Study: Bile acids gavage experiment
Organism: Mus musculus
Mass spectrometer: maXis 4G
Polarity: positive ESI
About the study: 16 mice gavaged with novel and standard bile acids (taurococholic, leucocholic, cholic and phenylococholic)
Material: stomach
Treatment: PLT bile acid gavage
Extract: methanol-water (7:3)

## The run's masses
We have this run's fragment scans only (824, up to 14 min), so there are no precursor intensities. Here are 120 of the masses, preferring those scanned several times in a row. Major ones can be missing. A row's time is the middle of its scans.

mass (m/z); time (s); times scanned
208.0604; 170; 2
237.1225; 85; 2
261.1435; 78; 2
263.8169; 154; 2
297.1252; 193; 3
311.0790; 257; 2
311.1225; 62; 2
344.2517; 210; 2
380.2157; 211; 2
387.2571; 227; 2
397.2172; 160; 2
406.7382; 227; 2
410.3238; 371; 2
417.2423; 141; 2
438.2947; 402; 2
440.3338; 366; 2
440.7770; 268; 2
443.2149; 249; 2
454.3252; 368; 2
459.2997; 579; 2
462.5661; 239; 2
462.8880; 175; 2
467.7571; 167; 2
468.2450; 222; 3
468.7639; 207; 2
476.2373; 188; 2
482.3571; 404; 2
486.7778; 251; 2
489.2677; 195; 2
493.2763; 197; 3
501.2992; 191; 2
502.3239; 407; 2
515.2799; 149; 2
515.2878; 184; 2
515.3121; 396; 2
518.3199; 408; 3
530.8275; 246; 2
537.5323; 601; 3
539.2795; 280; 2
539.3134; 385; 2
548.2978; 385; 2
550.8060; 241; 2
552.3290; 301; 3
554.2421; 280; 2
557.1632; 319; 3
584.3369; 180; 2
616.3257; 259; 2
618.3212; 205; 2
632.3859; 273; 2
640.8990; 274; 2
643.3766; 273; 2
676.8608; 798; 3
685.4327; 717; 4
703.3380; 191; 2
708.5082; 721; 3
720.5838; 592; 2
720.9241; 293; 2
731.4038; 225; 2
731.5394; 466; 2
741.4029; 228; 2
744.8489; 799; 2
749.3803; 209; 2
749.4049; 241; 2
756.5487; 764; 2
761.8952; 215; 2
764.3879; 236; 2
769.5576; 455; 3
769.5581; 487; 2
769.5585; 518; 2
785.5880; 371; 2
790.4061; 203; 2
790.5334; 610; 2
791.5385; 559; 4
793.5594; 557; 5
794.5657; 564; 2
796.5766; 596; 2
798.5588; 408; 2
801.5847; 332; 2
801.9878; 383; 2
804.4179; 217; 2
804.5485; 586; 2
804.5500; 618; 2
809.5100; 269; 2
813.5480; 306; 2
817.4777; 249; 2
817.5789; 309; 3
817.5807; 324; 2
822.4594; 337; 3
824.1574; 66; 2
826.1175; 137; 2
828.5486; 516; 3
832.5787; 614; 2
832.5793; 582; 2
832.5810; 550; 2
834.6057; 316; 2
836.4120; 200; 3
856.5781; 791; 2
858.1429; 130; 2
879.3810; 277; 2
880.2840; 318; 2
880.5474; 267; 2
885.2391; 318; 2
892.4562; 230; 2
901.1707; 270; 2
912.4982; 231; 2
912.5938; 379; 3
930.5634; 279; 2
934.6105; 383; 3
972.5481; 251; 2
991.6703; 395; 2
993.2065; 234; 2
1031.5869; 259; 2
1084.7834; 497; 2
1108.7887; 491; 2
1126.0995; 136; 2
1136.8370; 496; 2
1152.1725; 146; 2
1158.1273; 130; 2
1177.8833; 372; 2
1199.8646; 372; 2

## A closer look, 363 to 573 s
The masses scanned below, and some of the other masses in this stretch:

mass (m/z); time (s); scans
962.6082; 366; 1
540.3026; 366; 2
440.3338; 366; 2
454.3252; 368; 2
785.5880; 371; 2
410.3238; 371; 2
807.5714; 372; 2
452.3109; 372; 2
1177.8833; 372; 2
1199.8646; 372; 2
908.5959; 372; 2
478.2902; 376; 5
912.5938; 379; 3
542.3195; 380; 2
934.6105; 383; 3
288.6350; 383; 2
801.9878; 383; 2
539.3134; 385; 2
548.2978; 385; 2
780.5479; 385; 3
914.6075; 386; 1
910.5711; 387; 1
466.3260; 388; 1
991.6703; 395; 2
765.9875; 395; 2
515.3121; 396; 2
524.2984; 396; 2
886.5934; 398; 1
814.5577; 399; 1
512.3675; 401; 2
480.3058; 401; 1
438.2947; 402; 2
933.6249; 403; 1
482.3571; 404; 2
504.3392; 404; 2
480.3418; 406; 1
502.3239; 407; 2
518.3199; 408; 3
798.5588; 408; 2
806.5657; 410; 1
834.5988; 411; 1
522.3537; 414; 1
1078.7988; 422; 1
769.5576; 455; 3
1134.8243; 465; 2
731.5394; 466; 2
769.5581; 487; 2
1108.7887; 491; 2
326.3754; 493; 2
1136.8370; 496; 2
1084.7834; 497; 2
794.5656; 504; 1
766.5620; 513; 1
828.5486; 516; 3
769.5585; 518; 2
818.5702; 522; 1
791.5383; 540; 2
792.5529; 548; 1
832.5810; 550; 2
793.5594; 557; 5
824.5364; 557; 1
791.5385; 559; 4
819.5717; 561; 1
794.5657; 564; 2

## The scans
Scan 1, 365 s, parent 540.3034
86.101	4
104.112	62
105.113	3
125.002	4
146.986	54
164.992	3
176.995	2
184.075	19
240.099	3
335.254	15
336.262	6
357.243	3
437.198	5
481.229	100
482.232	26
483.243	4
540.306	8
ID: The ion is C26H48NNaO7P+. This scan alone may not settle the call.

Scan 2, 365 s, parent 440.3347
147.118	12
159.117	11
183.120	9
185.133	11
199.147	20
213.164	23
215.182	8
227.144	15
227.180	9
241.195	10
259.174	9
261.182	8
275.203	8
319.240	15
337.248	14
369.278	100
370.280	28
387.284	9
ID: The ion is C25H46NO5+. Estimated probability 0.95. Likely class: Steroids and steroid derivatives. This scan alone may not settle the call.
Peak assignments: 159.117: C12H15+ | 185.133: C14H17+ | 213.164: C16H21+ | 227.144: C16H19O+ | 227.180: C17H23+ | 241.195: C18H25+ | 369.278: C25H37O2+
Chance of each structure for C25H42O5 [M+NH4]+: COC(=O)CCC(C)C1CC(O)C2C3C(O)CC4CC(O)CCC4(C)C3CCC12C 0.14 | CC(CC(C)C1CCC2C3C(O)CC4CC(O)CCC4(C)C3CC(O)C12C)C(=O)O 0.10 | COC1CCC2(C)C(C1)CC(O)C1C2CC(O)C2(C)C(C(C)CCC(=O)O)CCC12 0.08 | 7-Methyl-cholic acid, CC(CCC(=O)O)C1CCC2C3C(CC(O)C12C)C1(C)CCC(O)CC1CC3(C)O 0.08 | Cholic Acid, Methyl Ester, COC(=O)CCC(C)C1CCC2C3C(O)CC4CC(O)CCC4(C)C3CC(O)C12C 0.07 | other 0.53

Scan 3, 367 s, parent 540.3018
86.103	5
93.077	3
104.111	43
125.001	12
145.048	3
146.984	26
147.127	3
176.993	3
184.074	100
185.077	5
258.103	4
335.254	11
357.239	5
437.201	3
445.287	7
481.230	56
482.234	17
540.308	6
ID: Tentative composition C26H48NNaO7P+. This scan alone may not settle the call. Estimated probability 0.71.
Peak assignments: 146.984: C4H4O4P+ | 445.287: C25H43NaO3P+ (CH5NO4 lost) | 540.308: C26H48NNaO7P+ precursor

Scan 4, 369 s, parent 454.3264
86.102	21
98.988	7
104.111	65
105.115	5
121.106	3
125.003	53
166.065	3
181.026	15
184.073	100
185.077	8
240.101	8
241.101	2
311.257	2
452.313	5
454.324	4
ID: Probably LPC O-14:0, C22H48NO6P, as [M+H]+. Estimated probability 0.77.
Peak assignments: 181.026: C5H10O5P+ | 184.073: C5H15NO4P+ | 454.324: C22H49NO6P+ precursor

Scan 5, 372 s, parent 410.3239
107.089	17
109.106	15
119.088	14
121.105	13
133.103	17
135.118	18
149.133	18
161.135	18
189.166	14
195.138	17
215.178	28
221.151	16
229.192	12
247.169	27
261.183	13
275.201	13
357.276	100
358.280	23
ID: The ion is C24H44NO4+. Some main peaks are unassigned, so the spectrum may be mixed.

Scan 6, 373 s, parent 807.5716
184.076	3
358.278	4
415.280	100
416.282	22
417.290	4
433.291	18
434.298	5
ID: The ion is C48H80NaO8+. This scan alone may not settle the call.

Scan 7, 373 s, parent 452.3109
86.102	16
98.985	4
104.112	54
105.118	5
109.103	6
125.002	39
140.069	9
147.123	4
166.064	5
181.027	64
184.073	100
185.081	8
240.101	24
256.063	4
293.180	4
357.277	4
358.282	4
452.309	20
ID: Likely formula C22H46NO6P ([M+H]+, ion C22H47NO6P+). Estimated probability 0.91. Likely class: Glycerophospholipids. This scan alone may not settle the call.
Peak assignments: 166.064: C5H13NO3P+ | 181.027: C5H10O5P+ | 184.073: C5H15NO4P+

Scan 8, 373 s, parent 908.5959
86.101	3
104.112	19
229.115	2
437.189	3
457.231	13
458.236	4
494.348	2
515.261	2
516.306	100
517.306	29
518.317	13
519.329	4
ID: Tentative composition C50H87NO11P+. This scan alone may not settle the call. Estimated probability 0.69.
Peak assignments: 518.317: C30H47O5P+• | 519.329: C23H52O10P+

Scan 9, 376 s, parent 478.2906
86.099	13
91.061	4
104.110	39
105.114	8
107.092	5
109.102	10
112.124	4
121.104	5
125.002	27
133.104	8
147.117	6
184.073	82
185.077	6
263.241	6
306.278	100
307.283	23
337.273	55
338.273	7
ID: The ion is C23H45NO7P+.

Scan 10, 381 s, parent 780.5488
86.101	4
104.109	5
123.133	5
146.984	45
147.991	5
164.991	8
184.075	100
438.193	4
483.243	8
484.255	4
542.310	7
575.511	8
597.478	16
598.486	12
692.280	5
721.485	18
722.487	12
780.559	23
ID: Tentative composition C42H80NNaO8P+. Estimated probability 0.62. Likely class: Glycerophospholipids.
Peak assignments: 146.984: C4H4O4P+ | 722.487: C39H72NaO8P+• | 780.559: C42H80NNaO8P+ precursor

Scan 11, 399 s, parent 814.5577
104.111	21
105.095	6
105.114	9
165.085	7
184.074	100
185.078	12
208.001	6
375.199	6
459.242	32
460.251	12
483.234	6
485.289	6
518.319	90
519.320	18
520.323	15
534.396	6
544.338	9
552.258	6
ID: Tentative composition C44H81NO10P+. This scan alone may not settle the call.

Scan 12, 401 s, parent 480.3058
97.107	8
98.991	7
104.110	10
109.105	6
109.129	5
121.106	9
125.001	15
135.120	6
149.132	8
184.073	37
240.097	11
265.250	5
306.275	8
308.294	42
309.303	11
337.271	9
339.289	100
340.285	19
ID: The ion is C23H47NO7P+. Estimated probability 1.00. Likely class: Glycerophospholipids.
Peak assignments: 149.132: C11H17+ | 184.073: C5H15NO4P+ | 308.294: C20H38NO+ | 339.289: C21H39O3+ | 340.285: C20H38NO3+

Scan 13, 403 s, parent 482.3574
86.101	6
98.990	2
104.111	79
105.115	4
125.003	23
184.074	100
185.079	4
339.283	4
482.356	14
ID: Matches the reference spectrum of LPC O-16:0: C24H52NO6P, ion [M+H]+. The isomer PC O-16:0 fits about as well. Compound class: ether lysophosphatidylcholine.
Peak assignments: 184.074: C5H15NO4P+ | 482.356: C24H53NO6P+ precursor

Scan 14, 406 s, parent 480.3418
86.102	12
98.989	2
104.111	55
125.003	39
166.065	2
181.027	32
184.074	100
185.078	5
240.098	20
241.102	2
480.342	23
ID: The ion is C24H51NO6P+. Estimated probability 1.00. Likely class: Glycerophospholipids.
Peak assignments: 181.027: C5H10O5P+ | 184.074: C5H15NO4P+ | 480.342: C24H51NO6P+ precursor

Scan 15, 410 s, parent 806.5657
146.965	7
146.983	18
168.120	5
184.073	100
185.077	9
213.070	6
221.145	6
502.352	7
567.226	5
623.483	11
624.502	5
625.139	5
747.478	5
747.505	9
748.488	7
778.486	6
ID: [M+H]+ of PC 38:6, C46H80NO8P. Estimated probability 1.00.
Peak assignments: 184.073: C5H15NO4P+ | 213.070: C17H9+ | 624.502: C40H66NO4+

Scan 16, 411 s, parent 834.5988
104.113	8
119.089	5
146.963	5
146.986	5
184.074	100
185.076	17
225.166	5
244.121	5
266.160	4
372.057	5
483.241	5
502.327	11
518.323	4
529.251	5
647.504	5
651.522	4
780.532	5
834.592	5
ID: [M+H]+ of PC 40:6, C48H84NO8P. Estimated probability 0.93.
Peak assignments: 184.074: C5H15NO4P+ | 518.323: C26H49NO7P+ | 834.592: C48H85NO8P+ precursor

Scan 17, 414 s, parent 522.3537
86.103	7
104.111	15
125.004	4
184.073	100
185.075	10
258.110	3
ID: LPC 18:1, C26H52NO7P, [M+H]+ (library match). Class: lysophosphatidylcholine.
Peak assignments: 184.073: C5H15NO4P+

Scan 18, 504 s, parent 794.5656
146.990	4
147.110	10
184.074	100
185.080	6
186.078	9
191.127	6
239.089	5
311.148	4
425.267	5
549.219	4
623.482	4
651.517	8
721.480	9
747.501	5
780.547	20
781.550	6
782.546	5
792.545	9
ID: The ion is C45H81NO8P+. Estimated probability 0.91. Likely class: Glycerophospholipids.
Peak assignments: 184.074: C5H15NO4P+ | 191.127: C9H19O4+ | 623.482: C37H68O5P+ | 721.480: C41H70O8P+ (C4H11N lost)

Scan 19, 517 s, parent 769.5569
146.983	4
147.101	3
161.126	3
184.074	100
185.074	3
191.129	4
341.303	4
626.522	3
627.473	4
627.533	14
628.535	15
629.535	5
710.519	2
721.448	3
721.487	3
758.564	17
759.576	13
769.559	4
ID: Tentative composition C43H79NO8P+. What was isolated is the M+1 isotope of that ion. Estimated probability 0.63.

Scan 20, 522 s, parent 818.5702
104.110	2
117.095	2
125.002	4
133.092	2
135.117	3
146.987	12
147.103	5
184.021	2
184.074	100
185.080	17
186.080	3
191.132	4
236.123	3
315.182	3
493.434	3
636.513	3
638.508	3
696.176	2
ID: Tentative composition C43H82N2O10P+.

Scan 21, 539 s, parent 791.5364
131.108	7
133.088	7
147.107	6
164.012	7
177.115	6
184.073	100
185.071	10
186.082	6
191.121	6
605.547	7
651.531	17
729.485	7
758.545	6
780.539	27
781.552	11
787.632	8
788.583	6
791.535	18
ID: Tentative composition C45H77NO8P+.

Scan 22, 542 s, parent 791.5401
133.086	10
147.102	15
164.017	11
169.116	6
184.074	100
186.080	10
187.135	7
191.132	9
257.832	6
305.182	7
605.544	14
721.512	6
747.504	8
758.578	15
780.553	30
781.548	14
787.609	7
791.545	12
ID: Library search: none. No formula scored well. Low-mass fragments fit 147.102 C7H15O3+.

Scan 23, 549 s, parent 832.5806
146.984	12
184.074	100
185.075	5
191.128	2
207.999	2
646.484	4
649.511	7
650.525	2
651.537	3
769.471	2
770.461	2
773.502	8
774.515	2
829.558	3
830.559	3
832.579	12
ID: Likely formula C48H82NO8P ([M+H]+, ion C48H83NO8P+). Estimated probability 0.94. Likely class: Glycerophospholipids.
Peak assignments: 146.984: C4H4O4P+ | 184.074: C5H15NO4P+ | 832.579: C48H83NO8P+ precursor

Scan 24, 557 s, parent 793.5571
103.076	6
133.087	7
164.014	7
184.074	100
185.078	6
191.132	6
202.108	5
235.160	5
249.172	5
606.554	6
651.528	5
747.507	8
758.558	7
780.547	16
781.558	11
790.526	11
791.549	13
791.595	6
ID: Tentative composition C45H79NO8P+. What was isolated is the M+1 isotope of that ion. Estimated probability 0.51.

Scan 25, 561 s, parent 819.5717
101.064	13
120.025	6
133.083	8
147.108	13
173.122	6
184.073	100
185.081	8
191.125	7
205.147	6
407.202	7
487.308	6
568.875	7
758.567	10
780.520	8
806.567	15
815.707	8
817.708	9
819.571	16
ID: Tentative composition C47H81NO8P+.

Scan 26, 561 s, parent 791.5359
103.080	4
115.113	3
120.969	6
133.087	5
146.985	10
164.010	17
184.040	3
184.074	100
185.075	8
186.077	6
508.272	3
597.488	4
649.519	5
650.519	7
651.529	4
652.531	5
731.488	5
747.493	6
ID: Tentative composition C45H77NO8P+. What was isolated is the M+1 isotope of that ion. Estimated probability 0.67.

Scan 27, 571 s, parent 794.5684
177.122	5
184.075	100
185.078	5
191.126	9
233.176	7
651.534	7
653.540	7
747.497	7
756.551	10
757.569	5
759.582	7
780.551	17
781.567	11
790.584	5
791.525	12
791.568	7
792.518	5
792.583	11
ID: Tentative composition C45H81NO8P+. Estimated probability 0.77. Likely class: Glycerophospholipids. This scan alone may not settle the call.
Peak assignments: 184.075: C5H15NO4P+ | 233.176: C12H25O4+ | 780.551: C44H79NO8P+ (CH2 lost)

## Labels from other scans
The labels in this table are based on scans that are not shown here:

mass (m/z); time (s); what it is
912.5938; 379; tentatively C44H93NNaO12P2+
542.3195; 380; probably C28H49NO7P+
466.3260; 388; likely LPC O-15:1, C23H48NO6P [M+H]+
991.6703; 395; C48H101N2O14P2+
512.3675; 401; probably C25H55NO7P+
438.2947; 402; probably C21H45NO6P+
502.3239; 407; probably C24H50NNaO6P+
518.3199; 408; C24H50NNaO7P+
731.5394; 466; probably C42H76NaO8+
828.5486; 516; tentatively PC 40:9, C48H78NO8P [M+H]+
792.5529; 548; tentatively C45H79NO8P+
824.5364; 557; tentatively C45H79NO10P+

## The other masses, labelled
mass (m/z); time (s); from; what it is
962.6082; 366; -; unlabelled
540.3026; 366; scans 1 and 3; probably C26H48NNaO7P+
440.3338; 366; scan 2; probably C25H46NO5+
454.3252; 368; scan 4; likely LPC O-14:0, C22H48NO6P [M+H]+
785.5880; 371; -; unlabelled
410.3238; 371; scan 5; probably C24H44NO4+ (the spectrum may be mixed)
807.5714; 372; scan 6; probably C48H80NaO8+
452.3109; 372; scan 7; probably C22H46NO6P [M+H]+
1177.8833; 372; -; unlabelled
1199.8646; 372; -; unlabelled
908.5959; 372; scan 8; tentatively C50H87NO11P+
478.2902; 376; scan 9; probably C23H45NO7P+
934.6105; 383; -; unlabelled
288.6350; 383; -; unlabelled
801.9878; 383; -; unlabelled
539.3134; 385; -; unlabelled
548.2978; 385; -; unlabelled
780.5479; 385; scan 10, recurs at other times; tentatively C42H80NNaO8P+ (perhaps background, or a peak's tail)
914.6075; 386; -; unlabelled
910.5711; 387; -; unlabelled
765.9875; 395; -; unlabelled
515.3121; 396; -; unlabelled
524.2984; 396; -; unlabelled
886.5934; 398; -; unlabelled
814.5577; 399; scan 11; tentatively C44H81NO10P+
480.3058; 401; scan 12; C23H47NO7P+
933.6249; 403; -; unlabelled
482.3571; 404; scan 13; putatively LPC O-16:0 or an isomer, C24H52NO6P [M+H]+
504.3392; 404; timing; probably [M+Na]+ of the molecule that gives 482.3571 (putatively LPC O-16:0 or an isomer)
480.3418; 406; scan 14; C24H51NO6P+
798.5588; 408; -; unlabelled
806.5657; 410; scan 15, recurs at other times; PC 38:6, C46H80NO8P [M+H]+ (perhaps background, or a peak's tail)
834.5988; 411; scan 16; PC 40:6, C48H84NO8P [M+H]+
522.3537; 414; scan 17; putatively LPC 18:1, C26H52NO7P [M+H]+
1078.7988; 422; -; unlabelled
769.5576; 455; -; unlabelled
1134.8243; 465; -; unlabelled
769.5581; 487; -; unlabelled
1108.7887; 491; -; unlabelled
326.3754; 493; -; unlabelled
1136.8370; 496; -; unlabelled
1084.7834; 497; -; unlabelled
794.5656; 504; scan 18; C45H81NO8P+
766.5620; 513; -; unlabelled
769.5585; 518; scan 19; perhaps an isotope peak of C43H79NO8P+
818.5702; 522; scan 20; perhaps an isotope peak of C43H82N2O10P+
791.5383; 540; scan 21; perhaps an isotope peak of C45H77NO8P+
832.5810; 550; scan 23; probably C48H82NO8P [M+H]+
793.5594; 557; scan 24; perhaps an isotope peak of C45H79NO8P+
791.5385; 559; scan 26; perhaps an isotope peak of C45H77NO8P+
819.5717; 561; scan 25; perhaps an isotope peak of C47H81NO8P+
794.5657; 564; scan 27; tentatively C45H81NO8P+

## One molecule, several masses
- At 404 s, 2 masses probably come from one molecule, putatively LPC O-16:0 or an isomer (C24H52NO6P): 482.3571 [M+H]+ and 504.3392 [M+Na]+.